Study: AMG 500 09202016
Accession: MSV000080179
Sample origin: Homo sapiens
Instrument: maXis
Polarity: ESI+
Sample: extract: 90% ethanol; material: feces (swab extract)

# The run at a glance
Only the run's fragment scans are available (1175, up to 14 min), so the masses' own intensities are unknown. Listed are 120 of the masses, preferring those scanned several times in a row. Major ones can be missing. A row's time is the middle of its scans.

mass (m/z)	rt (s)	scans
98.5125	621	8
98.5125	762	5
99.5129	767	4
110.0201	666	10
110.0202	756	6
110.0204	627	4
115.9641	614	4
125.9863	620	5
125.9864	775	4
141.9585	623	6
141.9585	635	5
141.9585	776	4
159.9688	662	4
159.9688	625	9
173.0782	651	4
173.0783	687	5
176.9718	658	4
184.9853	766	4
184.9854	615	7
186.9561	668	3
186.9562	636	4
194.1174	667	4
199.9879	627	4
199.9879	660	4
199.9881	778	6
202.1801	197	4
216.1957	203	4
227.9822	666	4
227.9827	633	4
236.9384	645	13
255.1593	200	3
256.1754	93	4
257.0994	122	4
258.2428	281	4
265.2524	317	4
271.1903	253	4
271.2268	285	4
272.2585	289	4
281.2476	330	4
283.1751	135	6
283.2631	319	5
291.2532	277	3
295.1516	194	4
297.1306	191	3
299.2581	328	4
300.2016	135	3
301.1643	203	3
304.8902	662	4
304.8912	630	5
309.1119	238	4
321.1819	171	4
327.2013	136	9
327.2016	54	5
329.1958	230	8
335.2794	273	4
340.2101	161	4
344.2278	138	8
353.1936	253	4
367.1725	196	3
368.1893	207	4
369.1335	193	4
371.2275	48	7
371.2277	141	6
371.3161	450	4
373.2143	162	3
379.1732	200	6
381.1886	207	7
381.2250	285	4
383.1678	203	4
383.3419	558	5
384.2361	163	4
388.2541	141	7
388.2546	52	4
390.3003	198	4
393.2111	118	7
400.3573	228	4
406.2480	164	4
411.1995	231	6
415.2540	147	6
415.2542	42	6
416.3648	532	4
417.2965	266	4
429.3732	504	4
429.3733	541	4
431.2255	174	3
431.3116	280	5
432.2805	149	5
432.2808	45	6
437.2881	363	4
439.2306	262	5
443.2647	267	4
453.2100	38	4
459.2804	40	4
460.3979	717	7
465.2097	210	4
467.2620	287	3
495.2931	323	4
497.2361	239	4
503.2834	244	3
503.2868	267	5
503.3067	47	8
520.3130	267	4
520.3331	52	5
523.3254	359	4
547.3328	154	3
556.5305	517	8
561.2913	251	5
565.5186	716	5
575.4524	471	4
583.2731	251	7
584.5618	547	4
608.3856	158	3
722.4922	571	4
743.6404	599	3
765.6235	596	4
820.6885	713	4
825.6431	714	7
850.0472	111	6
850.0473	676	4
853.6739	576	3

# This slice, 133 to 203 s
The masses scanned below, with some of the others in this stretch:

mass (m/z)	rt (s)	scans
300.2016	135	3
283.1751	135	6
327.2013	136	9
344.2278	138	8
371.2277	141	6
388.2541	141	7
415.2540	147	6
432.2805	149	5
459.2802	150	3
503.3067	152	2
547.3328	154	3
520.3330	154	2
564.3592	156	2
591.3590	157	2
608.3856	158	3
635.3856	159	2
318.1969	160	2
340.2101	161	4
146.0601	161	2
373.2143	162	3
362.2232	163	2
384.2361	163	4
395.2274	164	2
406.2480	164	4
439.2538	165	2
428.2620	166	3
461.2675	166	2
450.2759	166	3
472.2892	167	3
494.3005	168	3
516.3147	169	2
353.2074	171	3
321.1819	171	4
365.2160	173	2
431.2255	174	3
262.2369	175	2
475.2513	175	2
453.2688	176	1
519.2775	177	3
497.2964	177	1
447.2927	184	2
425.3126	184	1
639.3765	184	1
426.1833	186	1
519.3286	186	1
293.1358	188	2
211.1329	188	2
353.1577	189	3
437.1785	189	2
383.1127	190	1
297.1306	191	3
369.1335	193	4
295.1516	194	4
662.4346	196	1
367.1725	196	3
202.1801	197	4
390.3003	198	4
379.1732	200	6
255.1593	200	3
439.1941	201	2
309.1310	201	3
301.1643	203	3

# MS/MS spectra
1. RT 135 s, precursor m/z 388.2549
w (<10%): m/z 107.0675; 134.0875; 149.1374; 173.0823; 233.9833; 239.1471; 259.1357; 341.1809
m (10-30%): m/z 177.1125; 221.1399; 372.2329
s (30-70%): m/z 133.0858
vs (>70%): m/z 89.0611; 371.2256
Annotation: Best ion formula, uncertain: C16H38NO9+. A better scan would help confirm this.

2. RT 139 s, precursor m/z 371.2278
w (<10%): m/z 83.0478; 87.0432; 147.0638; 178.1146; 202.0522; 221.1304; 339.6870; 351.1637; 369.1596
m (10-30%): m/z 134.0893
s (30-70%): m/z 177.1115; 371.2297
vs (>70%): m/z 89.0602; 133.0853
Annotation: The ion is C16H35O9+. A better scan would help confirm this.
Assigned peaks: 371.2297 = C16H35O9+ (precursor); 177.1115 = C8H17O4+; 133.0853 = C6H13O3+; 89.0602 = C4H9O2+; 87.0432 = C4H7O2+

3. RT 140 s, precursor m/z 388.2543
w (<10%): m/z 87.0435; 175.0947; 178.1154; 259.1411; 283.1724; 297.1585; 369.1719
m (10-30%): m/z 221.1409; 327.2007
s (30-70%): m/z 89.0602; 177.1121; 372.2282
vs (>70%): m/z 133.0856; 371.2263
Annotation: [M+NH4]+ of C16H34O9, probably Octaethylene glycol, OCCOCCOCCOCCOCCOCCOCCOCCO. Likely class: Organooxygen compounds.
Assigned peaks: 327.2007 = C14H31O8+ from *OCCOCCOCCOCCOCCOCCOCCO; 177.1121 = C8H17O4+ from *CCOCCOCCOCCO; 133.0856 = C6H13O3+ from *CCOCCOCCO; 89.0602 = C4H9O2+ from *CCOCCO; 87.0435 = C4H7O2+
Structure candidates for C16H34O9 [M+NH4]+, most likely first: Octaethylene glycol, OCCOCCOCCOCCOCCOCCOCCOCCO (0.88); none of these (0.12)

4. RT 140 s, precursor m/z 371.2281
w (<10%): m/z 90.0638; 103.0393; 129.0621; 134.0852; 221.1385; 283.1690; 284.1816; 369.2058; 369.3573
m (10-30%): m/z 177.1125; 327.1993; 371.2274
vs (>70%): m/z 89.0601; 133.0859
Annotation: Appears at about the same time as scan 3, and the two masses fit one molecule, C16H34O9, as [M+NH4]+ there and [M+H]+ here. The ion is then C16H35O9+.
Assigned peaks: 371.2274 = C16H35O9+ (precursor); 177.1125 = C8H17O4+; 133.0859 = C6H13O3+; 89.0601 = C4H9O2+

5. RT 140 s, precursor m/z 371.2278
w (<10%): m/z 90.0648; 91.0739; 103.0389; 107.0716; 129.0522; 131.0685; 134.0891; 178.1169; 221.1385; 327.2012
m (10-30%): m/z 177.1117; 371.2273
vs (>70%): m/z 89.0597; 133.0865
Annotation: Appears at about the same time as scan 3, and the two masses fit one molecule, C16H34O9, as [M+NH4]+ there and [M+H]+ here. [M+H]+ of C16H34O9, probably Octaethylene glycol, OCCOCCOCCOCCOCCOCCOCCOCCO.
Assigned peaks: 371.2273 = C16H35O9+ (precursor); 327.2012 = C14H31O8+; 221.1385 = C10H21O5+ from *CCOCCOCCOCCOCCO; 177.1117 = C8H17O4+ from *CCOCCOCCOCCO; 133.0865 = C6H13O3+ from *CCOCCOCCO; 103.0389 = C4H7O3+; 89.0597 = C4H9O2+ from *CCOCCO
Structure candidates for C16H34O9 [M+H]+, most likely first: Octaethylene glycol, OCCOCCOCCOCCOCCOCCOCCOCCO (0.89); none of these (0.11)

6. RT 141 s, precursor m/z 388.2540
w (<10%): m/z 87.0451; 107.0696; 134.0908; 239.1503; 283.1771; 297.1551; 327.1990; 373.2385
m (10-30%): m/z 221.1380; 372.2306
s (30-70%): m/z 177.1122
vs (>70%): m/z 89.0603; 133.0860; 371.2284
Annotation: [M+NH4]+ of C16H34O9, probably Octaethylene glycol, OCCOCCOCCOCCOCCOCCOCCOCCO.
Assigned peaks: 371.2284 = C16H35O9+; 177.1122 = C8H17O4+ from *CCOCCOCCOCCO; 133.0860 = C6H13O3+ from *CCOCCOCCO; 107.0696 = C4H11O3+ from *OCCOCCO; 89.0603 = C4H9O2+ from *CCOCCO; 87.0451 = C4H7O2+
Structure candidates for C16H34O9 [M+NH4]+, most likely first: Octaethylene glycol, OCCOCCOCCOCCOCCOCCOCCOCCO (0.90); none of these (0.10)

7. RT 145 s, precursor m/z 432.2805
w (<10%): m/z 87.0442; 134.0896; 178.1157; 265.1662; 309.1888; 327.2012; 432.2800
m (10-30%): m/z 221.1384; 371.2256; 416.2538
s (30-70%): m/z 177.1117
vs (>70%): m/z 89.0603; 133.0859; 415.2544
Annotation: [M+NH4]+ of C18H38O10, probably Nonaethylene glycol, OCCOCCOCCOCCOCCOCCOCCOCCOCCO.
Assigned peaks: 432.2800 = C18H42NO10+ (precursor); 415.2544 = C18H39O10+; 327.2012 = C14H31O8+ from *OCCOCCOCCOCCOCCOCCOCCO; 221.1384 = C10H21O5+ from *CCOCCOCCOCCOCCO; 177.1117 = C8H17O4+ from *CCOCCOCCOCCO; 133.0859 = C6H13O3+ from *CCOCCOCCO; 89.0603 = C4H9O2+ from *CCOCCO; 87.0442 = C4H7O2+
Structure candidates for C18H38O10 [M+NH4]+, most likely first: Nonaethylene glycol, OCCOCCOCCOCCOCCOCCOCCOCCOCCO (0.86); none of these (0.14)

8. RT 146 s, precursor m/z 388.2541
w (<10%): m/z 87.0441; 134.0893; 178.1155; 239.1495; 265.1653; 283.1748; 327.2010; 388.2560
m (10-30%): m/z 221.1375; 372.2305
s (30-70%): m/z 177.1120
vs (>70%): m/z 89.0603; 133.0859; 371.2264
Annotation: The ion is C16H38NO9+. Likely class: Organooxygen compounds.
Assigned peaks: 388.2560 = C16H38NO9+ (precursor); 327.2010 = C14H31O8+; 283.1748 = C12H27O7+; 177.1120 = C8H17O4+; 133.0859 = C6H13O3+; 89.0603 = C4H9O2+; 87.0441 = C4H7O2+

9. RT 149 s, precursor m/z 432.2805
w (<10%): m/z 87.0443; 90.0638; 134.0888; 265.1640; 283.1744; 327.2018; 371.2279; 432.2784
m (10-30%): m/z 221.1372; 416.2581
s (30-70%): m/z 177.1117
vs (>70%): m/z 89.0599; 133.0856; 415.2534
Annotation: [M+NH4]+ of C18H38O10, probably Nonaethylene glycol, OCCOCCOCCOCCOCCOCCOCCOCCOCCO.
Assigned peaks: 432.2784 = C18H42NO10+ (precursor); 415.2534 = C18H39O10+; 371.2279 = C16H35O9+ from *OCCOCCOCCOCCOCCOCCOCCOCCO; 327.2018 = C14H31O8+ from *OCCOCCOCCOCCOCCOCCOCCO; 177.1117 = C8H17O4+ from *CCOCCOCCOCCO; 133.0856 = C6H13O3+ from *CCOCCOCCO; 89.0599 = C4H9O2+ from *CCOCCO; 87.0443 = C4H7O2+
Structure candidates for C18H38O10 [M+NH4]+, most likely first: Nonaethylene glycol, OCCOCCOCCOCCOCCOCCOCCOCCOCCO (0.86); none of these (0.14)

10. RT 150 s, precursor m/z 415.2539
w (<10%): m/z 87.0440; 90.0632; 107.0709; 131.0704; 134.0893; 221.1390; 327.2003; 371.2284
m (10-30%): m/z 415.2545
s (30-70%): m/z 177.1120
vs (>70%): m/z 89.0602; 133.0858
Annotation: Elutes with scan 7, and together they fit one molecule, C18H38O10, as [M+NH4]+ there and [M+H]+ here. Nonaethylene glycol, C18H38O10, [M+H]+, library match (level 2). SMILES OCCOCCOCCOCCOCCOCCOCCOCCOCCO.
Assigned peaks: 415.2545 = C18H39O10+ (precursor); 371.2284 = C16H35O9+; 221.1390 = C10H21O5+ from *CCOCCOCCOCCOCCO; 177.1120 = C8H17O4+ from *CCOCCOCCOCCO; 133.0858 = C6H13O3+ from *CCOCCOCCO; 131.0704 = C6H11O3+; 107.0709 = C4H11O3+ from *OCCOCCO; 89.0602 = C4H9O2+ from *CCOCCO; 87.0440 = C4H7O2+

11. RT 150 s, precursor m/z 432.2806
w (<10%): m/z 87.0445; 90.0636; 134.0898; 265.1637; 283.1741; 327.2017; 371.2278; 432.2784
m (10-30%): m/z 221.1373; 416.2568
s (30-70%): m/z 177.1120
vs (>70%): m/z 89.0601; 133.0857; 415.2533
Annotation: [M+NH4]+ of C18H38O10, probably Nonaethylene glycol, OCCOCCOCCOCCOCCOCCOCCOCCOCCO.
Assigned peaks: 432.2784 = C18H42NO10+ (precursor); 415.2533 = C18H39O10+; 371.2278 = C16H35O9+ from *OCCOCCOCCOCCOCCOCCOCCOCCO; 327.2017 = C14H31O8+ from *OCCOCCOCCOCCOCCOCCOCCO; 177.1120 = C8H17O4+ from *CCOCCOCCOCCO; 133.0857 = C6H13O3+ from *CCOCCOCCO; 89.0601 = C4H9O2+ from *CCOCCO; 87.0445 = C4H7O2+
Structure candidates for C18H38O10 [M+NH4]+, most likely first: Nonaethylene glycol, OCCOCCOCCOCCOCCOCCOCCOCCOCCO (0.86); none of these (0.14)

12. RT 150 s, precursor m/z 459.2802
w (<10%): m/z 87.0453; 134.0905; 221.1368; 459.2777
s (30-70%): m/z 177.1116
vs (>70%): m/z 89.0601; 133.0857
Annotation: decaethylene glycol, OCCOCCOCCOCCOCCOCCOCCOCCOCCOCCO; C20H42O11, [M+H]+. No standard was run. Likely class: Organooxygen compounds.
Assigned peaks: 459.2777 = C20H43O11+ (precursor); 177.1116 = C8H17O4+ from *CCOCCOCCOCCO; 133.0857 = C6H13O3+ from *CCOCCOCCO; 89.0601 = C4H9O2+ from *CCOCCO
Structure candidates for C20H42O11 [M+H]+, most likely first: decaethylene glycol, OCCOCCOCCOCCOCCOCCOCCOCCOCCOCCO (0.90); none of these (0.10)

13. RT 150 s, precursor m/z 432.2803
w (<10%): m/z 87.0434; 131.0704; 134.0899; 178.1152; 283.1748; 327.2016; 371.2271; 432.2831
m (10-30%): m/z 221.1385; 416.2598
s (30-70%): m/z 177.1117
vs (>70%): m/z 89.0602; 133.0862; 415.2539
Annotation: [M+NH4]+ of C18H38O10, probably Nonaethylene glycol, OCCOCCOCCOCCOCCOCCOCCOCCOCCO.
Assigned peaks: 432.2831 = C18H42NO10+ (precursor); 415.2539 = C18H39O10+; 371.2271 = C16H35O9+ from *OCCOCCOCCOCCOCCOCCOCCOCCO; 327.2016 = C14H31O8+ from *OCCOCCOCCOCCOCCOCCOCCO; 283.1748 = C12H27O7+ from *OCCOCCOCCOCCOCCOCCO; 221.1385 = C10H21O5+ from *CCOCCOCCOCCOCCO; 177.1117 = C8H17O4+ from *CCOCCOCCOCCO; 133.0862 = C6H13O3+ from *CCOCCOCCO; 131.0704 = C6H11O3+; 89.0602 = C4H9O2+ from *CCOCCO; 87.0434 = C4H7O2+
Structure candidates for C18H38O10 [M+NH4]+, most likely first: Nonaethylene glycol, OCCOCCOCCOCCOCCOCCOCCOCCOCCO (0.86); none of these (0.14)

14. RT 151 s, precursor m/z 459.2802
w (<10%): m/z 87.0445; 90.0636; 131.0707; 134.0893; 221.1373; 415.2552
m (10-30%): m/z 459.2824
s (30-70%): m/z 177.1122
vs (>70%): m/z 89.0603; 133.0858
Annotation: Formula C20H42O11, ion [M+H]+. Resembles decaethylene glycol (OCCOCCOCCOCCOCCOCCOCCOCCOCCOCCO) but not peak for peak; possibly an isomer.
Assigned peaks: 459.2824 = C20H43O11+ (precursor); 415.2552 = C18H39O10+; 177.1122 = C8H17O4+; 133.0858 = C6H13O3+; 131.0707 = C6H11O3+; 89.0603 = C4H9O2+; 87.0445 = C4H7O2+

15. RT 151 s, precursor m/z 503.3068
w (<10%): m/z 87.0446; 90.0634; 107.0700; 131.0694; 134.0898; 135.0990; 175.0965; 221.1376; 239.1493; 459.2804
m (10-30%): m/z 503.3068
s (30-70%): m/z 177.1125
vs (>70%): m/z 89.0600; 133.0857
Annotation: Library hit: undecaethylene glycol; C22H46O12; [M+H]+; OCCOCCOCCOCCOCCOCCOCCOCCOCCOCCOCCO.
Assigned peaks: 503.3068 = C22H47O12+ (precursor); 459.2804 = C20H43O11+; 239.1493 = C10H23O6+ from *OCCOCCOCCOCCOCCO; 221.1376 = C10H21O5+ from *CCOCCOCCOCCOCCO; 177.1125 = C8H17O4+ from *CCOCCOCCOCCO; 175.0965 = C8H15O4+; 133.0857 = C6H13O3+ from *CCOCCOCCO; 107.0700 = C4H11O3+ from *OCCOCCO; 89.0600 = C4H9O2+ from *CCOCCO; 87.0446 = C4H7O2+

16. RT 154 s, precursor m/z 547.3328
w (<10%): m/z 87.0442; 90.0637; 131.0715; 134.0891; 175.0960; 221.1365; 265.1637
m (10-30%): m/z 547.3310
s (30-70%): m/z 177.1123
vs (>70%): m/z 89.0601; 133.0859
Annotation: [M+H]+ of C24H50O13, probably dodecaethylene glycol, OCCOCCOCCOCCOCCOCCOCCOCCOCCOCCOCCOCCO.
Assigned peaks: 547.3310 = C24H51O13+ (precursor); 177.1123 = C8H17O4+ from *CCOCCOCCOCCO; 175.0960 = C8H15O4+; 133.0859 = C6H13O3+ from *CCOCCOCCO; 89.0601 = C4H9O2+ from *CCOCCO; 87.0442 = C4H7O2+
Structure candidates for C24H50O13 [M+H]+, most likely first: dodecaethylene glycol, OCCOCCOCCOCCOCCOCCOCCOCCOCCOCCOCCOCCO (0.71); none of these (0.29)

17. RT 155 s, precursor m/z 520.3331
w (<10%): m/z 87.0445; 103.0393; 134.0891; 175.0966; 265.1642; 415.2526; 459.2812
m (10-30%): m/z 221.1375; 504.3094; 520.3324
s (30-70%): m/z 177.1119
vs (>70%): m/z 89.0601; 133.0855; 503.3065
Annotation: Elutes with scan 15, and together they fit one molecule, C22H46O12, as [M+H]+ there and [M+NH4]+ here. [M+NH4]+ of C22H46O12, probably undecaethylene glycol, OCCOCCOCCOCCOCCOCCOCCOCCOCCOCCOCCO.
Assigned peaks: 520.3324 = C22H50NO12+ (precursor); 503.3065 = C22H47O12+; 459.2812 = C20H43O11+ from *OCCOCCOCCOCCOCCOCCOCCOCCOCCOCCO; 265.1642 = C12H25O6+ from *CCOCCOCCOCCOCCOCCO; 177.1119 = C8H17O4+ from *CCOCCOCCOCCO; 175.0966 = C8H15O4+; 133.0855 = C6H13O3+ from *CCOCCOCCO; 103.0393 = C4H7O3+; 89.0601 = C4H9O2+ from *CCOCCO; 87.0445 = C4H7O2+
Structure candidates for C22H46O12 [M+NH4]+, most likely first: undecaethylene glycol, OCCOCCOCCOCCOCCOCCOCCOCCOCCOCCOCCO (0.85); none of these (0.15)

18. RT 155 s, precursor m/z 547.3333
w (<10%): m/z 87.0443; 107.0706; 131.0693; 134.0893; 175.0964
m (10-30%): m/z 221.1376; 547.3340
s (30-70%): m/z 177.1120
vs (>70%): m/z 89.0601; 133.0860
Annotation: The ion is C24H51O13+.
Assigned peaks: 547.3340 = C24H51O13+ (precursor); 177.1120 = C8H17O4+; 175.0964 = C8H15O4+; 133.0860 = C6H13O3+; 89.0601 = C4H9O2+; 87.0443 = C4H7O2+

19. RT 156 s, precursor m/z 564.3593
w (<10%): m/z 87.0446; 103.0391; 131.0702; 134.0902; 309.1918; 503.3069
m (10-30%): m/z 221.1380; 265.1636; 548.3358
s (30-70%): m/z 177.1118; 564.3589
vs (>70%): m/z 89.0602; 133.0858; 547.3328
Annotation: Elutes with scan 16, and the two masses fit one molecule, C24H50O13, as [M+H]+ there and [M+NH4]+ here. Level 3: C24H50O13 | [M+NH4]+ | dodecaethylene glycol or isomer | OCCOCCOCCOCCOCCOCCOCCOCCOCCOCCOCCOCCO.
Assigned peaks: 564.3589 = C24H54NO13+ (precursor); 547.3328 = C24H51O13+; 503.3069 = C22H47O12+; 309.1918 = C14H29O7+; 221.1380 = C10H21O5+; 177.1118 = C8H17O4+; 133.0858 = C6H13O3+; 131.0702 = C6H11O3+; 89.0602 = C4H9O2+; 87.0446 = C4H7O2+

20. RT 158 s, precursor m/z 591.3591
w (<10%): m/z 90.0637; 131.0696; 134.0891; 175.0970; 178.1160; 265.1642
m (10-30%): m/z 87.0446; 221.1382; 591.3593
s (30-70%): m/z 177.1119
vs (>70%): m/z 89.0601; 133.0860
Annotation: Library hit: HO-PEG13-OH; C26H54O14; [M+H]+; OCCOCCOCCOCCOCCOCCOCCOCCOCCOCCOCCOCCOCCO.
Assigned peaks: 591.3593 = C26H55O14+ (precursor); 265.1642 = C12H25O6+ from *CCOCCOCCOCCOCCOCCO; 221.1382 = C10H21O5+ from *CCOCCOCCOCCOCCO; 177.1119 = C8H17O4+ from *CCOCCOCCOCCO; 175.0970 = C8H15O4+; 133.0860 = C6H13O3+ from *CCOCCOCCO; 131.0696 = C6H11O3+; 89.0601 = C4H9O2+ from *CCOCCO; 87.0446 = C4H7O2+

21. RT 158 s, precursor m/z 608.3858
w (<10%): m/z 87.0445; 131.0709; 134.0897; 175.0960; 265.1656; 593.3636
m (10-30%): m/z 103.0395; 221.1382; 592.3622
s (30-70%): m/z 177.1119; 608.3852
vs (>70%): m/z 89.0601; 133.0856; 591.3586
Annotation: Appears at about the same time as scan 20, and together they fit one molecule, C26H54O14, as [M+H]+ there and [M+NH4]+ here. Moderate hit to HO-PEG13-OH, OCCOCCOCCOCCOCCOCCOCCOCCOCCOCCOCCOCCOCCO; C26H54O14 as [M+NH4]+. The formula is firmer than the structure.
Assigned peaks: 608.3852 = C26H58NO14+ (precursor); 265.1656 = C12H25O6+; 221.1382 = C10H21O5+; 177.1119 = C8H17O4+; 133.0856 = C6H13O3+; 89.0601 = C4H9O2+; 87.0445 = C4H7O2+

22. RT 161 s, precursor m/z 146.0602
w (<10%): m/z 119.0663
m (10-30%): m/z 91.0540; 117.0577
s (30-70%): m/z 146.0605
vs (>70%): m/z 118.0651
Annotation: The ion is C9H8NO+.
Assigned peaks: 146.0605 = C9H8NO+ (precursor); 118.0651 = C8H8N+; 117.0577 = C8H7N+•; 91.0540 = C7H7+

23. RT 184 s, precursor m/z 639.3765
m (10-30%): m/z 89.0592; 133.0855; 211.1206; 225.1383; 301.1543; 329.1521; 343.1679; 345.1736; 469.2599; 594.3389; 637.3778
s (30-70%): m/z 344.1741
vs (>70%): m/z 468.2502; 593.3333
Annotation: Best ion formula, uncertain: C35H51N4O7+. A better scan would help confirm this.
Assigned peaks: 593.3333 = C33H45N4O6+; 469.2599 = C28H37O6+; 468.2502 = C26H34N3O5+; 345.1736 = C23H23NO2+•; 344.1741 = C19H24N2O4+•; 343.1679 = C22H21N3O+•; 329.1521 = C21H19N3O+•; 301.1543 = C17H21N2O3+; 225.1383 = C15H17N2+; 211.1206 = C11H17NO3+•

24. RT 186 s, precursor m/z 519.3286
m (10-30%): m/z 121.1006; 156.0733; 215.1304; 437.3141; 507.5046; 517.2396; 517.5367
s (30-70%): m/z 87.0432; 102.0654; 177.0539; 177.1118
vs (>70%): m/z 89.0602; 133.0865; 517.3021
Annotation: Low-mass fragments fit 133.0865 C6H13O3+, 89.0602 C4H9O2+.

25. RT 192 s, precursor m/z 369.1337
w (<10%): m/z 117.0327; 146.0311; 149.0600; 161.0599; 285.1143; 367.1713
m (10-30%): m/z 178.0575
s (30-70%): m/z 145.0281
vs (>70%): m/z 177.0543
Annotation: Putatively curcumin (C21H20O6, [M+H]+): COc1cc(C=CC(=O)CC(=O)C=Cc2ccc(O)c(OC)c2)ccc1O.
Assigned peaks: 177.0543 = C10H9O3+ feruloyl acylium; 161.0599 = C10H9O2+; 149.0600 = C9H9O2+ from *C=Cc1ccc(O)c(OC)c1; 145.0281 = C9H5O2+; 117.0327 = C8H5O+

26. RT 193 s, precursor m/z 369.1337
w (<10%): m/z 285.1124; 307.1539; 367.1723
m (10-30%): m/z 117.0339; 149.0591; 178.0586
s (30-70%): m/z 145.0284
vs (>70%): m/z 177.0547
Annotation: Neutral formula C21H20O6 ([M+H]+); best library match curcumin, SMILES COc1cc(C=CC(=O)CC(=O)C=Cc2ccc(O)c(OC)c2)ccc1O.
Assigned peaks: 177.0547 = C10H9O3+ feruloyl acylium; 149.0591 = C9H9O2+ from *C=Cc1ccc(O)c(OC)c1; 145.0284 = C9H5O2+; 117.0339 = C8H5O+

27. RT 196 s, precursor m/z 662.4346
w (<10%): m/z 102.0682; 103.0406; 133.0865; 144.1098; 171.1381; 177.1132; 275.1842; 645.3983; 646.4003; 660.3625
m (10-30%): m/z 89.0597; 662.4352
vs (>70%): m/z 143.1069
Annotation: [M+NH4]+ of C30H60O14, probably CCCCCC(=O)OCCOCCOCCOCCOCCOCCOCCOCCOCCOCCOCCOCCO.
Assigned peaks: 662.4352 = C30H64NO14+ (precursor); 177.1132 = C8H17O4+ from *CCOCCOCCOCCO; 143.1069 = C8H15O2+ from *CCOC(=O)CCCCC; 133.0865 = C6H13O3+ from *CCOCCOCCO; 89.0597 = C4H9O2+ from *CCOCCO
Structure candidates for C30H60O14 [M+NH4]+, most likely first: CCCCCC(=O)OCCOCCOCCOCCOCCOCCOCCOCCOCCOCCOCCOCCO (0.70); none of these (0.30)

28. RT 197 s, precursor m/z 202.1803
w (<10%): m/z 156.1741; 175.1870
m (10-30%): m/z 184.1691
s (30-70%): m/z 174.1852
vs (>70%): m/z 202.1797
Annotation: Ion C11H24NO2+, likely [M+H]+ of C11H23NO2; structure open.
Assigned peaks: 202.1797 = C11H24NO2+ (precursor); 184.1691 = C11H22NO+; 174.1852 = C10H24NO+; 156.1741 = C10H22N+
Structure candidates for C11H23NO2 [M+H]+, most likely first: CCCCCCCCN(C=O)CCO (in silico) (0.18); none of these (0.82)

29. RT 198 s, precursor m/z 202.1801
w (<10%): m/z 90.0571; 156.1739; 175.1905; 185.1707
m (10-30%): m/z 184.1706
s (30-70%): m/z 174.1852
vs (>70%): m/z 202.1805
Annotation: Ion C11H24NO2+, likely [M+H]+ of C11H23NO2; structure open.
Assigned peaks: 202.1805 = C11H24NO2+ (precursor); 184.1706 = C11H22NO+; 174.1852 = C10H24NO+; 156.1739 = C10H22N+
Structure candidates for C11H23NO2 [M+H]+, most likely first: CCCCCCCCN(C=O)CCO (in silico) (0.18); none of these (0.82)

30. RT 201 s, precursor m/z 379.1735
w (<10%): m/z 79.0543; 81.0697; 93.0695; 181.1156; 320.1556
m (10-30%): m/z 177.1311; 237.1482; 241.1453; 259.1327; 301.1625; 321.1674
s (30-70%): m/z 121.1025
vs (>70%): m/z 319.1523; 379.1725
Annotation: Ion C18H28NaO7+, likely [M+Na]+ of C18H28O7; structure open.
Assigned peaks: 379.1725 = C18H28NaO7+ (precursor); 321.1674 = C16H26NaO5+; 319.1523 = C16H24NaO5+; 259.1327 = C16H19O3+; 237.1482 = C14H21O3+; 93.0695 = C7H9+; 81.0697 = C6H9+; 79.0543 = C6H7+

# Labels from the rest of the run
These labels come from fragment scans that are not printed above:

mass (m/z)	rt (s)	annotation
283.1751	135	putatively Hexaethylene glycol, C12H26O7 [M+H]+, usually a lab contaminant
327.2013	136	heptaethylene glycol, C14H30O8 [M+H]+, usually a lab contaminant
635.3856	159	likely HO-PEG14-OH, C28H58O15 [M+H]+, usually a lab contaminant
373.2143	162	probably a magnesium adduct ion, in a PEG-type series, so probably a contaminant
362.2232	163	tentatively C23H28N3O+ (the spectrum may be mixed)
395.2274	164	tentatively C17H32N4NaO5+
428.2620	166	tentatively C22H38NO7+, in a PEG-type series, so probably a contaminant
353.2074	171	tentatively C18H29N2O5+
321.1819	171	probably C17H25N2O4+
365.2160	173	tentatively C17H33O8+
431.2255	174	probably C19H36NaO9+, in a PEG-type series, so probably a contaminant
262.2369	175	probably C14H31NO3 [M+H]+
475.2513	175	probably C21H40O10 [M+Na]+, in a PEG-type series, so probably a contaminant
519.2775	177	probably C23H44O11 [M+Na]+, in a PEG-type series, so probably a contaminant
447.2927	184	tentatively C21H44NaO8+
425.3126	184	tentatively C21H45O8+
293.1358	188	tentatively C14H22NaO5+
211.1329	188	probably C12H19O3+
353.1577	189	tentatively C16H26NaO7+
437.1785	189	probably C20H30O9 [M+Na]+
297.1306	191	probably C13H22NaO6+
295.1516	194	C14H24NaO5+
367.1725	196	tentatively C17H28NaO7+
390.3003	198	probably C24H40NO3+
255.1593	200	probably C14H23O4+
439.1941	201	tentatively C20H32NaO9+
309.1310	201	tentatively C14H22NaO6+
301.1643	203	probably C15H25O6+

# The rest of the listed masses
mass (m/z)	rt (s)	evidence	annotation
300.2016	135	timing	probably [M+NH4]+ of the molecule that gives 283.1751 (putatively Hexaethylene glycol), usually a lab contaminant
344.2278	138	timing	probably [M+NH4]+ of the molecule that gives 327.2013 (heptaethylene glycol), usually a lab contaminant
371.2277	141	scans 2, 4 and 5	likely Octaethylene glycol, C16H34O9 [M+H]+, usually a lab contaminant
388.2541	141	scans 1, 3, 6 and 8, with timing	probably [M+NH4]+ of the molecule that gives 371.2277 (likely Octaethylene glycol), usually a lab contaminant
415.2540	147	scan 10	putatively Nonaethylene glycol, C18H38O10 [M+H]+, usually a lab contaminant
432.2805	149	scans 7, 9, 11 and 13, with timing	probably [M+NH4]+ of the molecule that gives 415.2540 (putatively Nonaethylene glycol), usually a lab contaminant
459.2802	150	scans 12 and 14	decaethylene glycol, C20H42O11 [M+H]+, usually a lab contaminant
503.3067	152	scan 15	putatively undecaethylene glycol, C22H46O12 [M+H]+, usually a lab contaminant
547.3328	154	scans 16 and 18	likely dodecaethylene glycol, C24H50O13 [M+H]+, usually a lab contaminant
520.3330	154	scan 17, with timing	probably [M+NH4]+ of the molecule that gives 503.3067 (putatively undecaethylene glycol), usually a lab contaminant
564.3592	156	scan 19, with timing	probably [M+NH4]+ of the molecule that gives 547.3328 (likely dodecaethylene glycol), usually a lab contaminant
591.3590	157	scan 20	putatively HO-PEG13-OH, C26H54O14 [M+H]+, usually a lab contaminant
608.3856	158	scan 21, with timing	probably [M+NH4]+ of the molecule that gives 591.3590 (putatively HO-PEG13-OH), usually a lab contaminant
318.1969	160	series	probably a PEG-type polymer or detergent, one of a series 44.026 Da apart in neutral mass
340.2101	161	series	probably a PEG-type polymer or detergent, one of a series 44.026 Da apart in neutral mass
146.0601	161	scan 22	C9H8NO+
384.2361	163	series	probably a PEG-type polymer or detergent, one of a series 44.026 Da apart in neutral mass
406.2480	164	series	probably a PEG-type polymer or detergent, one of a series 44.026 Da apart in neutral mass
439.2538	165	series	probably a PEG-type polymer or detergent, one of a series 44.026 Da apart in neutral mass
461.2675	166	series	probably a PEG-type polymer or detergent, one of a series 44.026 Da apart in neutral mass
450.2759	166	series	probably a PEG-type polymer or detergent, one of a series 44.026 Da apart in neutral mass
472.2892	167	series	probably a PEG-type polymer or detergent, one of a series 44.026 Da apart in neutral mass
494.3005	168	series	probably a PEG-type polymer or detergent, one of a series 44.026 Da apart in neutral mass
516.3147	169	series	probably a PEG-type polymer or detergent, one of a series 44.026 Da apart in neutral mass
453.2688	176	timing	probably [M+H]+ of the molecule that gives 475.2513 (C21H40O10), in a PEG-type series, so probably a contaminant
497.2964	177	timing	probably [M+H]+ of the molecule that gives 519.2775 (C23H44O11), in a PEG-type series, so probably a contaminant
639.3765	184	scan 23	tentatively C35H51N4O7+
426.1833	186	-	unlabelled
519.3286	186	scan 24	unlabelled
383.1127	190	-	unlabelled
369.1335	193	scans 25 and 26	putatively curcumin, C21H20O6 [M+H]+
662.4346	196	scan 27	likely CCCCCC(=O)OCCOCCOCCOCCOCCOCCOCCOCCOCCOCCOCCOCCO, C30H60O14 [M+NH4]+, usually a lab contaminant
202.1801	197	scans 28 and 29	probably C11H23NO2 [M+H]+
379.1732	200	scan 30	probably C18H28O7 [M+Na]+

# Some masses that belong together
- At 135 s, 2 masses probably come from one molecule, putatively Hexaethylene glycol (C12H26O7), usually a lab contaminant: 283.1751 [M+H]+ and 300.2016 [M+NH4]+.
- At 136 s, 2 masses probably come from one molecule, heptaethylene glycol (C14H30O8), usually a lab contaminant: 327.2013 [M+H]+ and 344.2278 [M+NH4]+.
- At 141 s, 2 masses probably come from one molecule, likely Octaethylene glycol (C16H34O9), usually a lab contaminant: 371.2277 [M+H]+ and 388.2541 [M+NH4]+.
- At 147 s, 2 masses probably come from one molecule, putatively Nonaethylene glycol (C18H38O10), usually a lab contaminant: 415.2540 [M+H]+ and 432.2805 [M+NH4]+.
- At 152 s, 2 masses probably come from one molecule, putatively undecaethylene glycol (C22H46O12), usually a lab contaminant: 503.3067 [M+H]+ and 520.3330 [M+NH4]+.
- At 154 s, 2 masses probably come from one molecule, likely dodecaethylene glycol (C24H50O13), usually a lab contaminant: 547.3328 [M+H]+ and 564.3592 [M+NH4]+.
- At 157 s, 2 masses probably come from one molecule, putatively HO-PEG13-OH (C26H54O14), usually a lab contaminant: 591.3590 [M+H]+ and 608.3856 [M+NH4]+.
- At 175 s, 2 masses probably come from one molecule, C21H40O10, in a PEG-type series, so probably a contaminant: 475.2513 [M+Na]+ and 453.2688 [M+H]+.
- At 177 s, 2 masses probably come from one molecule, C23H44O11, in a PEG-type series, so probably a contaminant: 519.2775 [M+Na]+ and 497.2964 [M+H]+.